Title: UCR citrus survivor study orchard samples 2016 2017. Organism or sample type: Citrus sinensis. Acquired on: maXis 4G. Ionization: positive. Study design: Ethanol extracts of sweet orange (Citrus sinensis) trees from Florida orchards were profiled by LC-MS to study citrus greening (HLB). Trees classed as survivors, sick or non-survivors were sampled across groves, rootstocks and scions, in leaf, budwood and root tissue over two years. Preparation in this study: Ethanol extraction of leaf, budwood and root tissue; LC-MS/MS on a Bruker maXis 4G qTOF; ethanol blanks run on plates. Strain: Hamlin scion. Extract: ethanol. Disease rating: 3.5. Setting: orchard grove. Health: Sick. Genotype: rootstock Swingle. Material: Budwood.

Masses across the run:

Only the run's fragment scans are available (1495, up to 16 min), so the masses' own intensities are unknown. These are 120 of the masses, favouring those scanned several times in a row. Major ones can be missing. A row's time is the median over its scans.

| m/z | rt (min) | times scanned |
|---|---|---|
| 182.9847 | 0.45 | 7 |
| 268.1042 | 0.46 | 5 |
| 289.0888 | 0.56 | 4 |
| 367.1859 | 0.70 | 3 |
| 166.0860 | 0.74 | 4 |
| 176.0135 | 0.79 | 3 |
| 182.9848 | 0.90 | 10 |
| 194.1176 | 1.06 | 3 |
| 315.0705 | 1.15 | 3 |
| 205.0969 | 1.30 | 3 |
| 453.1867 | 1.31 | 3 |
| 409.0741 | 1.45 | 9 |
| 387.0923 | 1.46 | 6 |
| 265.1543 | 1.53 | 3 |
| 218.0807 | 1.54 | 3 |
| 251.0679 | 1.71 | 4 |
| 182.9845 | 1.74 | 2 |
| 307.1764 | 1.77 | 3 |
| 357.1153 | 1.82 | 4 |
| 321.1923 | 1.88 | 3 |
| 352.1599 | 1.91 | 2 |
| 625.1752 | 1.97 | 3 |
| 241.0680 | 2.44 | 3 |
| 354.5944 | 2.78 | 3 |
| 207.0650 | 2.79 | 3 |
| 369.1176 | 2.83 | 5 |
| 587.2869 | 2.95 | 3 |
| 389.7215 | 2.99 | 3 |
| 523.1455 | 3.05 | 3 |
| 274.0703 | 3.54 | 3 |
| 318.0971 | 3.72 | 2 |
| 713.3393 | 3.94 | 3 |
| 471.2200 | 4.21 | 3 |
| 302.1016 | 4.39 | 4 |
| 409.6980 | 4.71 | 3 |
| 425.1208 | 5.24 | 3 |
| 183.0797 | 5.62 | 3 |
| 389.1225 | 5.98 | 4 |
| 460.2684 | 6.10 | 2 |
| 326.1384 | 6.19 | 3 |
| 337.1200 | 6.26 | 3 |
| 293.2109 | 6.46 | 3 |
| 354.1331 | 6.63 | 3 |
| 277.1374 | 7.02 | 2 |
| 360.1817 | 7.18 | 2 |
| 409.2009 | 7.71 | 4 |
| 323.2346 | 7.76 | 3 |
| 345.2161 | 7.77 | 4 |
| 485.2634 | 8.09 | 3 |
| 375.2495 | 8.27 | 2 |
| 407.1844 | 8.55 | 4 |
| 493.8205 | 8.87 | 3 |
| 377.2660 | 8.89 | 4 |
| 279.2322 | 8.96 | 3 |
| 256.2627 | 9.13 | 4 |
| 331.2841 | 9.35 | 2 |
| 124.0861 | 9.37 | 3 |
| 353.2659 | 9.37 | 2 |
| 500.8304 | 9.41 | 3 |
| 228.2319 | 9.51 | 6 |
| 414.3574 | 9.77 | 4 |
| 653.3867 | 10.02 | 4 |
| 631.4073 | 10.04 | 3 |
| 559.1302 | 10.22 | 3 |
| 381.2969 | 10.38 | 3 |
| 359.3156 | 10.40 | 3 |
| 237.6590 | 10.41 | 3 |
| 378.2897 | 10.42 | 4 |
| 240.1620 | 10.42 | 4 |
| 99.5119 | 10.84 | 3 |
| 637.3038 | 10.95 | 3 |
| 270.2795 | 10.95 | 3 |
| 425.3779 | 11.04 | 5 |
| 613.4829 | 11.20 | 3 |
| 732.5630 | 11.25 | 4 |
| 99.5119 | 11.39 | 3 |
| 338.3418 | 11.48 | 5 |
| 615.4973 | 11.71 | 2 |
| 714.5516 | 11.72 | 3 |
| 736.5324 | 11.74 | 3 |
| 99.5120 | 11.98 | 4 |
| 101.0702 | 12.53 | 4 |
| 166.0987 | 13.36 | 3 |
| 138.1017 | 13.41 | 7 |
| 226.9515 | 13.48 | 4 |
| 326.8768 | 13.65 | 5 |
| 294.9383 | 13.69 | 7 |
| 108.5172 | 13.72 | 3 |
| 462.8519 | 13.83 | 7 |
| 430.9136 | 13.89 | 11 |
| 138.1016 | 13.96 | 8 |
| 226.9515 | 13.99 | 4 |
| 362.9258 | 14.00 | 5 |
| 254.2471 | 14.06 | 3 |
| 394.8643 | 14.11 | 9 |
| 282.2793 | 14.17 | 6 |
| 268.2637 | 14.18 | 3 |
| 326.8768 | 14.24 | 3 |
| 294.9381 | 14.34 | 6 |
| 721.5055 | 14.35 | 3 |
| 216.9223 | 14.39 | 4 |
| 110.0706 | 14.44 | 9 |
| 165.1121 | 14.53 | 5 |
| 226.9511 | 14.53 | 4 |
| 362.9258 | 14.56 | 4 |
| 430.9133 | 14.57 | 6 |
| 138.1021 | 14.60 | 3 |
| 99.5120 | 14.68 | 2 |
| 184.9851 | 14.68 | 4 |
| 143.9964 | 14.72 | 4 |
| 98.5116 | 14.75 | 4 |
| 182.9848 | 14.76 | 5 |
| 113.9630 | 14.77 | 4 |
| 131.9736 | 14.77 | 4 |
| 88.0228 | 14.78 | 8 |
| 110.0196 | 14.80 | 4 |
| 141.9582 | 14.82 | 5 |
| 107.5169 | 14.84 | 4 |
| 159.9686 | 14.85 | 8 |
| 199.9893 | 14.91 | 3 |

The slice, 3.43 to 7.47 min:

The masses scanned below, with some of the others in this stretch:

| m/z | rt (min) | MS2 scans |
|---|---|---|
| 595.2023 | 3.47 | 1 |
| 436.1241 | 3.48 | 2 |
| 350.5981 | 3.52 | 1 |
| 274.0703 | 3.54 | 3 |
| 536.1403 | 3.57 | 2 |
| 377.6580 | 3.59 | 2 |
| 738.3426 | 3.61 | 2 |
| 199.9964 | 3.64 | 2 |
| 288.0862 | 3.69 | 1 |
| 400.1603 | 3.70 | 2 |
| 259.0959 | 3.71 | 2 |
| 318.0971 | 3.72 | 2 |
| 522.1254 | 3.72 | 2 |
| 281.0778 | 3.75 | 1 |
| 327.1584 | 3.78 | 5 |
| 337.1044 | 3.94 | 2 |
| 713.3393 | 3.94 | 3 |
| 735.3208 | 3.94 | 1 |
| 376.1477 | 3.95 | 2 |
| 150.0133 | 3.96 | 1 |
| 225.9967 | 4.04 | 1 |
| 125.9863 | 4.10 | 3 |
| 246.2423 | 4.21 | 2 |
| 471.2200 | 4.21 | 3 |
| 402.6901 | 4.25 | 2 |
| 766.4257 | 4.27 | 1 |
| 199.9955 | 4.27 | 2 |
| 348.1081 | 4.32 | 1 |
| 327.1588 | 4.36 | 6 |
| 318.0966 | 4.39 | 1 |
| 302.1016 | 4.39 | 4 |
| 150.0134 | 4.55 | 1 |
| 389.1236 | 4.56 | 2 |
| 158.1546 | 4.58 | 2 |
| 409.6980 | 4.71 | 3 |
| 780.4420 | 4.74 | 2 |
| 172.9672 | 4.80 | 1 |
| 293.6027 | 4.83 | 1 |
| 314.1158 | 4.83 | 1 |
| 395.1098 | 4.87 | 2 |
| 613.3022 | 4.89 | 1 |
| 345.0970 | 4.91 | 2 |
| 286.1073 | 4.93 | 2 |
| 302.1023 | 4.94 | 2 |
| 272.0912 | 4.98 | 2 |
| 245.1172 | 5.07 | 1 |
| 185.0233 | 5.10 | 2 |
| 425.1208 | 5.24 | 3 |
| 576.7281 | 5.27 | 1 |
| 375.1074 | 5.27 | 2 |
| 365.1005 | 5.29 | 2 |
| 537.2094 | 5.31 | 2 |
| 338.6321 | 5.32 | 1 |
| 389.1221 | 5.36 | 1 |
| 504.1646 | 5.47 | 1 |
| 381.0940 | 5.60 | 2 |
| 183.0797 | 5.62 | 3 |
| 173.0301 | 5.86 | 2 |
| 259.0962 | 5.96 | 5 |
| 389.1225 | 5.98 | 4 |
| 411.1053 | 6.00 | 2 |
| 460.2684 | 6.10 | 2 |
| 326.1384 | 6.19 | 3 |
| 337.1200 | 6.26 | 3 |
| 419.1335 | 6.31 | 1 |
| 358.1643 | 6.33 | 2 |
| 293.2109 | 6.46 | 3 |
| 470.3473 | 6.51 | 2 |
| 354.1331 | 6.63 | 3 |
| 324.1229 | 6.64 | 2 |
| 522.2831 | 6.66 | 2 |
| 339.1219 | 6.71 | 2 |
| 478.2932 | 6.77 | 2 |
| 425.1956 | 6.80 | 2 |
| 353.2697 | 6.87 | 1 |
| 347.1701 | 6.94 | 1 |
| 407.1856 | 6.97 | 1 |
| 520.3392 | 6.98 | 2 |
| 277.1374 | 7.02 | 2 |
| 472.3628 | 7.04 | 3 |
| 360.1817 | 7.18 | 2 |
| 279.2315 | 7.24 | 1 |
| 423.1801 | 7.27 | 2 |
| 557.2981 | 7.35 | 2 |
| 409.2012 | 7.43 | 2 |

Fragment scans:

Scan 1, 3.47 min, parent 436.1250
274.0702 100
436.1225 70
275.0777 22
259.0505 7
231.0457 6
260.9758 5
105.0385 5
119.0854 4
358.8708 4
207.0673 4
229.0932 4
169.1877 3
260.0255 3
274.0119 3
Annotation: Ion C20H22NO10+, likely [M+H]+ of C20H21NO10; structure open. This scan alone may not settle the call.
Assigned peaks: 274.0702 C14H12NO5+; 436.1225 C20H22NO10+ precursor

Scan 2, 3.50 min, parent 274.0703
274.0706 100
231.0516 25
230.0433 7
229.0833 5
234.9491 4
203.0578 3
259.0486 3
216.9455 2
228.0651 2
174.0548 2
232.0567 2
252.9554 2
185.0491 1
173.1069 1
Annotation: Ion C14H12NO5+, likely [M+H]+ of C14H11NO5; structure open.
Assigned peaks: 174.0548 C10H8NO2+; 228.0651 C13H10NO3+; 230.0433 C12H8NO4+; 274.0706 C14H12NO5+ precursor
Ranked candidates for C14H11NO5 [M+H]+: COc1c2oc(O)c3c(C)c-2c(C)c(c1=N)C(=O)C3=O, p=0.09; COc1ccc2c3oc(=O)cc(O)c3c(=O)n(C)c2c1, p=0.06; not listed, p=0.85

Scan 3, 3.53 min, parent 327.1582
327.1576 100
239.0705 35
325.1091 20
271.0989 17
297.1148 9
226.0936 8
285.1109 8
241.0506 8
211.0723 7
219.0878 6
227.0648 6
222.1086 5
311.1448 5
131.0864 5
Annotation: Ion formula probably C20H23O4+.

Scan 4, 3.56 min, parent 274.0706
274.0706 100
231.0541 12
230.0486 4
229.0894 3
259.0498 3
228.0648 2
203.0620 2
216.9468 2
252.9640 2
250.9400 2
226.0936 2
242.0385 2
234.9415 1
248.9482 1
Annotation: Ion formula probably C14H12NO5+.

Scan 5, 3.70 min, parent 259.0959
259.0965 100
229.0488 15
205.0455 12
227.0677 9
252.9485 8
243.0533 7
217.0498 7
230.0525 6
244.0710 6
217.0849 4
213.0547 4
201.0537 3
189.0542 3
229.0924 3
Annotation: Ion formula C15H15O4+; adduct and structure open.

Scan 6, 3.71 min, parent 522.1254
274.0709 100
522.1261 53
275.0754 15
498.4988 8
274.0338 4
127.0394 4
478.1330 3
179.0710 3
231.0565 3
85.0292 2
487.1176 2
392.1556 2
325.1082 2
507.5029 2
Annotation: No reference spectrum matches. Tentative formulas, best first: C23H24NO13+, score 0.40.

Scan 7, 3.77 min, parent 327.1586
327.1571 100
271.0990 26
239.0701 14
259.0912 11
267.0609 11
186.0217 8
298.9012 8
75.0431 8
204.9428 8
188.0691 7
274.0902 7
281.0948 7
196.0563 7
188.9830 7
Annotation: Ion formula probably C20H23O4+.

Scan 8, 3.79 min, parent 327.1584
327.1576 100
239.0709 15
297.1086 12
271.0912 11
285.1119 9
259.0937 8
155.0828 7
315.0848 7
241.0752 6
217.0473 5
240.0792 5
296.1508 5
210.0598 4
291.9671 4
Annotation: Ion formula probably C20H23O4+.

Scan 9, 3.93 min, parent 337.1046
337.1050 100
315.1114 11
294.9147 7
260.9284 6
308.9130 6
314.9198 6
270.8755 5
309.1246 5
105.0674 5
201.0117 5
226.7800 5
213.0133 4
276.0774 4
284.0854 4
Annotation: Ion formula probably C18H18NaO5+. This ion alone may not settle the call.

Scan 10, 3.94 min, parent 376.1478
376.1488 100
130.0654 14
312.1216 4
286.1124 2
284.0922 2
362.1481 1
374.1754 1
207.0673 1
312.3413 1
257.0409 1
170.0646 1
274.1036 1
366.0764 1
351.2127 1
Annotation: Ion C18H22N3O6+, likely [M+H]+ of C18H21N3O6; structure open. This scan alone may not settle the call.
Assigned peaks: 130.0654 C9H8N+; 170.0646 C4H12NO6+; 274.1036 C10H16N3O6+; 284.0922 C16H14NO4+; 376.1488 C18H22N3O6+ precursor
Ranked candidates for C18H21N3O6 [M+H]+: CC(NC(=O)CCC(NC(=O)Cc1c[nH]c2ccccc12)C(=O)O)C(=O)O (in silico), p=0.08; CCOC(=O)C(NC(=O)C(Cc1c[nH]c2ccccc12)=NO)C(=O)OCC, p=0.03; not listed, p=0.89

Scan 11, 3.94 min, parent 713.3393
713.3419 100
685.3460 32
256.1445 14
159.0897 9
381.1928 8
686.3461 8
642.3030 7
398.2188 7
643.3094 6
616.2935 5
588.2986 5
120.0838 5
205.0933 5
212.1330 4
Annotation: Ion C37H45N8O7+, likely [M+H]+ of C37H44N8O7; structure open. Class: Carboxylic acids and derivatives. This scan alone may not settle the call.
Assigned peaks: 256.1445 C15H18N3O+; 642.3030 C34H40N7O6+; 685.3460 C36H45N8O6+; 713.3419 C37H45N8O7+ precursor
Ranked candidates for C37H44N8O7 [M+H]+: CC1NC(=O)CNC(=O)CNC(=O)C(Cc2ccccc2)NC(=O)C(Cc2c[nH]c3ccccc23)NC(=O)C2CCCN2C(=O)C2CCCN2C1=O (in silico), p=0.19; not listed, p=0.81

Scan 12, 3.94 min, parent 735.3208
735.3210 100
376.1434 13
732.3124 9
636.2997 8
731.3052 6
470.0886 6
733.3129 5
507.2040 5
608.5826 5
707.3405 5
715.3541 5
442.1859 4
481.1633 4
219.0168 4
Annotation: Elutes with scan 11, and together they fit one molecule, C37H44N8O7, as [M+H]+ there and [M+Na]+ here. [M+Na]+ of C37H44N8O7; a weak lead is Citrusin II, CC1NC(=O)C2CCCN2C(=O)CNC(=O)CNC(=O)C(Cc2c[nH]c3ccccc23)NC(=O)C(Cc2ccccc2)NC(=O)C2CCCN2C1=O or something close to it. This scan alone may not settle the call.

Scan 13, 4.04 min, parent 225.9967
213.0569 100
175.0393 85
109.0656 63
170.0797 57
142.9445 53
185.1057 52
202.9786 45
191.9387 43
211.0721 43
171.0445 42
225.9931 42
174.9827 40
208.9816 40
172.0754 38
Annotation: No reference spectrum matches. No formula scored well.

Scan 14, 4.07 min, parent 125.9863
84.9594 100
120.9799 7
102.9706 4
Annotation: Reads as calcium adduct ion (CaC3H4NO2+).

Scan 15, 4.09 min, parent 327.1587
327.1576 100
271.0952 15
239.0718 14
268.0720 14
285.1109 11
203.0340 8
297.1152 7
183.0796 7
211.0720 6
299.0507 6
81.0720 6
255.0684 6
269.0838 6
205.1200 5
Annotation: Ion formula probably C20H23O4+.

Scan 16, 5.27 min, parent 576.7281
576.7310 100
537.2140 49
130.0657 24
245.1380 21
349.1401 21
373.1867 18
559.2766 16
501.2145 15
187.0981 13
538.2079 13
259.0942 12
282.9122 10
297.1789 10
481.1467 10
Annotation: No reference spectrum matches. No formula scored well. Low-mass fragments fit 130.0657 C9H8N+. Often a marker: 130.0657 (indole methylene); isomers are possible.

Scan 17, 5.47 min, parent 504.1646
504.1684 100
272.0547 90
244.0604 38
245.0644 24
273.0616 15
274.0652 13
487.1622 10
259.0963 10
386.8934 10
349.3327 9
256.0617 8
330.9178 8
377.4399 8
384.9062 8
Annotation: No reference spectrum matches. Tentative formulas, best first: C28H26NO8+, score 0.15.

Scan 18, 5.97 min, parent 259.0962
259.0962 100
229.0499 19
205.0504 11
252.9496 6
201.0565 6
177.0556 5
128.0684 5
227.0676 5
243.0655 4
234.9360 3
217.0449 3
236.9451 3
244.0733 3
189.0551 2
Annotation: Ion formula C15H15O4+; adduct and structure open.
Assigned peaks: 177.0556 C10H9O3+; 189.0551 C11H9O3+; 205.0504 C11H9O4+; 229.0499 C13H9O4+; 243.0655 C14H11O4+; 259.0962 C15H15O4+ precursor

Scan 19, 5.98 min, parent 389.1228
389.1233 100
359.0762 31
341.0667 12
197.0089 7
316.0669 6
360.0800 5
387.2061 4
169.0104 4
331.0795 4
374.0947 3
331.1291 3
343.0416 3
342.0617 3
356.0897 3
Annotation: Ion C20H21O8+, likely [M+H]+ of C20H20O8; structure open. Class: Flavonoids.
Assigned peaks: 197.0089 C8H5O6+; 331.0795 C17H15O7+; 341.0667 C18H13O7+; 359.0762 C18H15O8+; 389.1233 C20H21O8+ precursor
Ranked candidates for C20H20O8 [M+H]+: UNII-8YB4C23QVN, COc1ccc(-c2cc(=O)c3c(OC)c(OC)c(O)c(OC)c3o2)cc1OC, p=0.20; 5-Demethylnobiletin, COc1ccc(-c2cc(=O)c3c(O)c(OC)c(OC)c(OC)c3o2)cc1OC, p=0.06; not listed, p=0.74

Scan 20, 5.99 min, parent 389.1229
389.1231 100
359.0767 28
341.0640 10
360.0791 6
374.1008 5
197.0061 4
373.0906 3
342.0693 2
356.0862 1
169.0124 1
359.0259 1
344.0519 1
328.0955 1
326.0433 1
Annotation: Level 3: C20H20O8 | [M+H]+ | 5-Demethylnobiletin or isomer | COc1ccc(-c2cc(=O)c3c(O)c(OC)c(OC)c(OC)c3o2)cc1OC.
Assigned peaks: 169.0124 C7H5O5+; 197.0061 C8H5O6+; 341.0640 C18H13O7+; 359.0767 C18H15O8+; 373.0906 C19H17O8+; 389.1231 C20H21O8+ precursor

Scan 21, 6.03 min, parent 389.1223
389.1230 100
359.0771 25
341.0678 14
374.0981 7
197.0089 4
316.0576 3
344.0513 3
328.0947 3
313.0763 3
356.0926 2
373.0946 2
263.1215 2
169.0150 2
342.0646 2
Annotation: 5-Demethylnobiletin, COc1ccc(-c2cc(=O)c3c(O)c(OC)c(OC)c(OC)c3o2)cc1OC or a close isomer (C20H20O8, [M+H]+). Class: Flavonoids.
Assigned peaks: 197.0089 C8H5O6+; 341.0678 C18H13O7+; 359.0771 C18H15O8+; 373.0946 C19H17O8+; 389.1230 C20H21O8+ precursor
Ranked candidates for C20H20O8 [M+H]+: 5-Demethylnobiletin, COc1ccc(-c2cc(=O)c3c(O)c(OC)c(OC)c(OC)c3o2)cc1OC, p=0.39; UNII-8YB4C23QVN, COc1ccc(-c2cc(=O)c3c(OC)c(OC)c(O)c(OC)c3o2)cc1OC, p=0.07; not listed, p=0.54

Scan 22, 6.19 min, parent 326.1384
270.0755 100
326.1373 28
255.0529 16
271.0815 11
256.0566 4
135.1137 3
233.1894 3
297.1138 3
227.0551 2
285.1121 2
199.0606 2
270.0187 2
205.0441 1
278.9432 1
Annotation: Ion formula C19H20NO4+; adduct and structure open.
Assigned peaks: 270.0755 C15H12NO4+; 326.1373 C19H20NO4+ precursor
Ranked candidates for C19H19NO4 [M+H]+: Junosine, CC(C)=CCc1c(O)cc2c(c1O)c(=O)c1cccc(O)c1n2C, p=0.22; Buxifoliadine C, COc1cc2[nH]c3c(O)cccc3c(=O)c2c(O)c1CC=C(C)C, p=0.10; Glycocitrine-I, CC(C)=CCc1c(O)cc(O)c2c(=O)c3cccc(O)c3n(C)c12, p=0.06; not listed, p=0.62

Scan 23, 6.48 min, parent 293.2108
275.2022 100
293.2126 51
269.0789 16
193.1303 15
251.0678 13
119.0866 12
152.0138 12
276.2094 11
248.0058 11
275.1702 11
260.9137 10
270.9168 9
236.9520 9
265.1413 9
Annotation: Ion formula C18H29O3+; adduct and structure open.
Assigned peaks: 119.0866 C9H11+; 275.2022 C18H27O2+; 293.2126 C18H29O3+ precursor

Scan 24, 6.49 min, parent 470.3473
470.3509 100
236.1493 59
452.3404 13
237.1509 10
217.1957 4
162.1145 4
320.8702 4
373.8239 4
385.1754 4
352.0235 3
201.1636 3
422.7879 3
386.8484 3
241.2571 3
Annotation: Ion formula C26H48NO6+; adduct and structure open.
Assigned peaks: 201.1636 C15H21+; 217.1957 C16H25+; 236.1493 C10H22NO5+; 452.3404 C26H46NO5+; 470.3509 C26H48NO6+ precursor

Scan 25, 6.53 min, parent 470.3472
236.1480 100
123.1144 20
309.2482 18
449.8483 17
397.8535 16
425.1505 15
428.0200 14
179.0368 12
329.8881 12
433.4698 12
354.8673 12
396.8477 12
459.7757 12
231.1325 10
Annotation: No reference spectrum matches. Tentative formulas, best first: C26H48NO6+, score 0.55. The first would be C26H47NO6 as [M+H]+.

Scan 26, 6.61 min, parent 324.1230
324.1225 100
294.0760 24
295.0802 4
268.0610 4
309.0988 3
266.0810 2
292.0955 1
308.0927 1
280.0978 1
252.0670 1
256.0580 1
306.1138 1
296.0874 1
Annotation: Ion formula C19H18NO4+; adduct and structure open.
Assigned peaks: 266.0810 C16H12NO3+; 268.0610 C15H10NO4+; 292.0955 C18H14NO3+; 294.0760 C17H12NO4+; 308.0927 C18H14NO4+; 324.1225 C19H18NO4+ precursor

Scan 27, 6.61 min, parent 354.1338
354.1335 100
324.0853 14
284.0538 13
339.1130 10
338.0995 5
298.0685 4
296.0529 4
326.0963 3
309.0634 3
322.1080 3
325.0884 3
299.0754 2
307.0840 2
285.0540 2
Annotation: Ion formula C20H20NO5+; adduct and structure open.
Assigned peaks: 284.0538 C15H10NO5+; 296.0529 C16H10NO5+; 298.0685 C16H12NO5+; 322.1080 C19H16NO4+; 324.0853 C18H14NO5+; 338.0995 C19H16NO5+; 354.1335 C20H20NO5+ precursor

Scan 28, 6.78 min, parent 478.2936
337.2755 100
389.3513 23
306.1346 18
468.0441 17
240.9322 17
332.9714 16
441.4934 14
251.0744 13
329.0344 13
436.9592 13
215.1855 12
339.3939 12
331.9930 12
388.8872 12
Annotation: Lipid: LPE 18:2 (C23H44NO7P, [M+H]+).
Assigned peaks: 337.2755 C21H37O3+

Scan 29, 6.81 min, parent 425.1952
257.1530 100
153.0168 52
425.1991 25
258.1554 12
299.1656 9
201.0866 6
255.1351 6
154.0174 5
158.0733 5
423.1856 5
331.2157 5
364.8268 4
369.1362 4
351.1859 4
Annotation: Ion formula probably C25H29O6+. This scan alone may not settle the call.
Assigned peaks: 153.0168 C7H5O4+; 257.1530 C17H21O2+; 299.1656 C19H23O3+; 425.1991 C25H29O6+ precursor

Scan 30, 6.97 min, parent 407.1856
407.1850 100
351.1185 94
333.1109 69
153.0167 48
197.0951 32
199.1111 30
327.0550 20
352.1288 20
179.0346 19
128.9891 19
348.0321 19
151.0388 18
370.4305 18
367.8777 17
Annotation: Ion C25H27O5+, likely [M+H]+ of C25H26O5; structure open. Much of the strong signal is not assigned to this ion.

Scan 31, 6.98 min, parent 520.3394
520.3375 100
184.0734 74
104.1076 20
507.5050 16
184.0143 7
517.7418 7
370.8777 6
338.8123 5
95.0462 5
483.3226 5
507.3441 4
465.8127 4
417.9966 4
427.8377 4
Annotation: LPC 18:2, C26H50NO7P, [M+H]+; lysophosphatidylcholine by its class-specific fragments.
Assigned peaks: 104.1076 C5H14NO+; 184.0143 C7H7NO3P+; 184.0734 C5H15NO4P+; 520.3375 C26H51NO7P+ precursor

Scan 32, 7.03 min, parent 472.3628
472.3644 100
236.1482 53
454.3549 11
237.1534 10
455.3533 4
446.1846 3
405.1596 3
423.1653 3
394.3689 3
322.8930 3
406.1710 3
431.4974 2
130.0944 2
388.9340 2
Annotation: [M+H]+ of LDGTS 16:1, C26H49NO6 (rule-based lipid annotation).
Assigned peaks: 236.1482 C10H22NO5+; 394.3689 C25H48NO2+; 454.3549 C26H48NO5+; 472.3644 C26H50NO6+ precursor

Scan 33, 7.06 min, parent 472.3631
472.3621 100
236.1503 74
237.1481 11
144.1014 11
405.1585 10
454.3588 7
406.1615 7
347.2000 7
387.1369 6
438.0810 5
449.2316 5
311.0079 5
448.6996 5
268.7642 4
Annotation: Lipid: LDGTS 16:1 (C26H49NO6, [M+H]+). The chain is known only by its carbons and double bonds.
Assigned peaks: 144.1014 C7H14NO2+; 236.1503 C10H22NO5+; 237.1481 C14H21O3+; 472.3621 C26H50NO6+ precursor

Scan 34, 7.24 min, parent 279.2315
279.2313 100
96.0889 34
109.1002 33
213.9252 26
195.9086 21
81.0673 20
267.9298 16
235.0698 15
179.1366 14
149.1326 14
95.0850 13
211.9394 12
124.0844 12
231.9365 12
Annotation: Ion formula probably C18H31O2+. Much of the strong signal is not assigned to this ion.

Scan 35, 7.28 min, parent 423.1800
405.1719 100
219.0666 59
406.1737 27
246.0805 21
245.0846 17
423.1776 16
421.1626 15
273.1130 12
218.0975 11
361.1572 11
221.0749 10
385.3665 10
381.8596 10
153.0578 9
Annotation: Ion formula probably C25H27O6+.
Assigned peaks: 219.0666 C12H11O4+; 273.1130 C16H17O4+; 405.1719 C25H25O5+; 423.1776 C25H27O6+ precursor

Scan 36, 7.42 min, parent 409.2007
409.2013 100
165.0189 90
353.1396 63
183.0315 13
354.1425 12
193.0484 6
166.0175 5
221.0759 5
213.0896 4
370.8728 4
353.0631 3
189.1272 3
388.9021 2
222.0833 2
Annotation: Ion C25H29O5+, likely [M+H]+ of C25H28O5; structure open. Class: Flavonoids.
Assigned peaks: 165.0189 C8H5O4+; 193.0484 C10H9O4+; 213.0896 C14H13O2+; 353.1396 C21H21O5+; 409.2013 C25H29O5+ precursor
Ranked candidates for C25H28O5 [M+H]+: CC(C)=CCc1cc(C2COc3cc(O)c(CC=C(C)C)c(O)c3C2=O)ccc1O, p=0.15; Euchrenone a16, CC(C)=CCc1c(O)cc(O)c2c1OC(c1ccc3c(c1)CCC(C)(C)O3)CC2=O, p=0.07; Euchrestaflavanone A, CC(C)=CCc1cc(C2CC(=O)c3c(O)cc(O)c(CC=C(C)C)c3O2)ccc1O, p=0.07; not listed, p=0.71

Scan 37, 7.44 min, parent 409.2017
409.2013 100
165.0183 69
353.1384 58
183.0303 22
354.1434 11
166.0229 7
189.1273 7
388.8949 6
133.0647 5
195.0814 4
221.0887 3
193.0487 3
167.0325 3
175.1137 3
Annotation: Ion C25H29O5+, likely [M+H]+ of C25H28O5; structure open.
Assigned peaks: 133.0647 C9H9O+; 165.0183 C8H5O4+; 167.0325 C8H7O4+; 189.1273 C13H17O+; 193.0487 C10H9O4+; 195.0814 C14H11O+; 353.1384 C21H21O5+; 409.2013 C25H29O5+ precursor
Ranked candidates for C25H28O5 [M+H]+: CC(C)=CCc1cc(C2COc3cc(O)c(CC=C(C)C)c(O)c3C2=O)ccc1O, p=0.15; Euchrenone a16, CC(C)=CCc1c(O)cc(O)c2c1OC(c1ccc3c(c1)CCC(C)(C)O3)CC2=O, p=0.07; Euchrestaflavanone A, CC(C)=CCc1cc(C2CC(=O)c3c(O)cc(O)c(CC=C(C)C)c3O2)ccc1O, p=0.07; not listed, p=0.71

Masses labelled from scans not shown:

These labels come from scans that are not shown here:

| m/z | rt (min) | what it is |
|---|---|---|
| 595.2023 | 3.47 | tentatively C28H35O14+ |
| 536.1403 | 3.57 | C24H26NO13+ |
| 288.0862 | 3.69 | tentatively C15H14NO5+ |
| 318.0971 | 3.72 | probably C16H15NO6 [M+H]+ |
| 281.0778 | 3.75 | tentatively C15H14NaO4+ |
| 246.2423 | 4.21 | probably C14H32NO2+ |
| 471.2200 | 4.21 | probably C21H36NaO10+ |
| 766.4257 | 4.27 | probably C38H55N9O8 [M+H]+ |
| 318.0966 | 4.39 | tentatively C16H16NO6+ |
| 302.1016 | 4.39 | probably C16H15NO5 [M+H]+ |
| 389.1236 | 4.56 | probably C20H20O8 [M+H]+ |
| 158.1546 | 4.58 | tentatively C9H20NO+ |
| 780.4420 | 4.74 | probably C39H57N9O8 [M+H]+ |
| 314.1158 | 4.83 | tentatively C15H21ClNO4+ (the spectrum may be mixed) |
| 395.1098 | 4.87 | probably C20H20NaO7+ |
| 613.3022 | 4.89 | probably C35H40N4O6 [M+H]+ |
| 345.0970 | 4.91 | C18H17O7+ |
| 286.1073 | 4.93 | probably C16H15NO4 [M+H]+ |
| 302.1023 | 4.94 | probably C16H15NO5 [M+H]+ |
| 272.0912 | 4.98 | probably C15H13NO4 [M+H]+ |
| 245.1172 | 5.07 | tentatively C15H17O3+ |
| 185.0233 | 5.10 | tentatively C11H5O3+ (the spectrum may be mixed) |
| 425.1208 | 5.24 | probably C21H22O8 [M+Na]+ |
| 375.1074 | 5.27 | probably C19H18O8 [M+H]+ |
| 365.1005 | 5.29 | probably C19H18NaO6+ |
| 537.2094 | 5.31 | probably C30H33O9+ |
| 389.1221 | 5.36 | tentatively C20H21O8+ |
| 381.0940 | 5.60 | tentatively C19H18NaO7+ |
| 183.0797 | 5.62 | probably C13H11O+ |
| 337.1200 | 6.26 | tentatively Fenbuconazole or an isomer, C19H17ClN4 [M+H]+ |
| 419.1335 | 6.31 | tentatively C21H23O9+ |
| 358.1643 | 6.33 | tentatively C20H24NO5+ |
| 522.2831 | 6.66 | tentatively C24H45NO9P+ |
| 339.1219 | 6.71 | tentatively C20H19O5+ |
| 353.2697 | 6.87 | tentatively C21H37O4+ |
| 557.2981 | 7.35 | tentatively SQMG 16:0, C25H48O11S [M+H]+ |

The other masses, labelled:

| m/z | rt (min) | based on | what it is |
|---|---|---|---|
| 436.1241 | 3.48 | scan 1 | probably C20H21NO10 [M+H]+ |
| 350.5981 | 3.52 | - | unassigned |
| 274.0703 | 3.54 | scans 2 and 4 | probably C14H11NO5 [M+H]+ |
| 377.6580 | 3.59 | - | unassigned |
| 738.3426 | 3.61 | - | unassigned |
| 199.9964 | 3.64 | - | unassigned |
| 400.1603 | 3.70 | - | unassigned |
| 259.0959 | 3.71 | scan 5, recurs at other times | probably C15H15O4+ (perhaps background, or a peak's tail) |
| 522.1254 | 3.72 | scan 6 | unassigned |
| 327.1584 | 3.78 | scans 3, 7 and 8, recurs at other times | tentatively C20H23O4+ (perhaps background, or a peak's tail) |
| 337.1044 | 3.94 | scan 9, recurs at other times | tentatively C18H18NaO5+ (perhaps background, or a peak's tail) |
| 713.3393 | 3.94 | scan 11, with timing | probably [M+H]+ of the molecule that gives 735.3208 (tentatively Citrusin II or an isomer) |
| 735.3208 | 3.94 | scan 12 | tentatively Citrusin II or an isomer, C37H44N8O7 [M+Na]+ |
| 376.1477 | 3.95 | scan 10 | probably C18H21N3O6 [M+H]+ |
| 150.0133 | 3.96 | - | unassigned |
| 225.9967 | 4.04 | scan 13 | unassigned |
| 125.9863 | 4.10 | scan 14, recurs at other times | probably a calcium adduct ion (perhaps background, or a peak's tail) |
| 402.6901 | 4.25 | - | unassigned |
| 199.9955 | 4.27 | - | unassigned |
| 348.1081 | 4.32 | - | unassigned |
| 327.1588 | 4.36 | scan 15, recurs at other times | tentatively C20H23O4+ (perhaps background, or a peak's tail) |
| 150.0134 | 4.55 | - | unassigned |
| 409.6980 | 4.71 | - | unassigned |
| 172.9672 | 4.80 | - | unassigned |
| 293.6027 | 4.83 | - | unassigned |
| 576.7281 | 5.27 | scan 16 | unassigned |
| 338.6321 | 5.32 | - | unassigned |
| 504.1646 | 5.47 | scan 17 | unassigned |
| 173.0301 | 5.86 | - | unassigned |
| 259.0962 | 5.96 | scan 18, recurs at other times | C15H15O4+ (perhaps background, or a peak's tail) |
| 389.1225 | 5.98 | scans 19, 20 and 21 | 5-Demethylnobiletin or an isomer, C20H20O8 [M+H]+ |
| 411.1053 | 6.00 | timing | probably [M+Na]+ of the molecule that gives 389.1225 (5-Demethylnobiletin or an isomer) |
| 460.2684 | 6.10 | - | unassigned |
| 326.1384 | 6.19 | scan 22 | C19H20NO4+ |
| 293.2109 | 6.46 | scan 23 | C18H29O3+ |
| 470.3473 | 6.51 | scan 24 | C26H48NO6+ |
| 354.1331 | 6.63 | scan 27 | C20H20NO5+ |
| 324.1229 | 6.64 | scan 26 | C19H18NO4+ |
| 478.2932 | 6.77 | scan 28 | LPE 18:2, C23H44NO7P [M+H]+ |
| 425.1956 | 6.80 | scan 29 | tentatively C25H29O6+ |
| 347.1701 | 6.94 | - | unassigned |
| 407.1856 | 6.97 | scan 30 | probably C25H26O5 [M+H]+ (the spectrum may be mixed) |
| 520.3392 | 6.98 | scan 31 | LPC 18:2, C26H50NO7P [M+H]+ |
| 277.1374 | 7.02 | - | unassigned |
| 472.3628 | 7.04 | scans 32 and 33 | LDGTS 16:1, C26H49NO6 [M+H]+ |
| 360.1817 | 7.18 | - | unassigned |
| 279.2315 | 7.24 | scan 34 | tentatively C18H31O2+ (the spectrum may be mixed) |
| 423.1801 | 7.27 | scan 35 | tentatively C25H27O6+ |
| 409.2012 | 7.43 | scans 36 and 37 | probably C25H28O5 [M+H]+ |

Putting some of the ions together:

- At 3.94 min, 2 masses probably come from one molecule, tentatively Citrusin II or an isomer (C37H44N8O7): 735.3208 [M+Na]+ and 713.3393 [M+H]+.
- At 5.98 min, 2 masses probably come from one molecule, 5-Demethylnobiletin or an isomer (C20H20O8): 389.1225 [M+H]+ and 411.1053 [M+Na]+.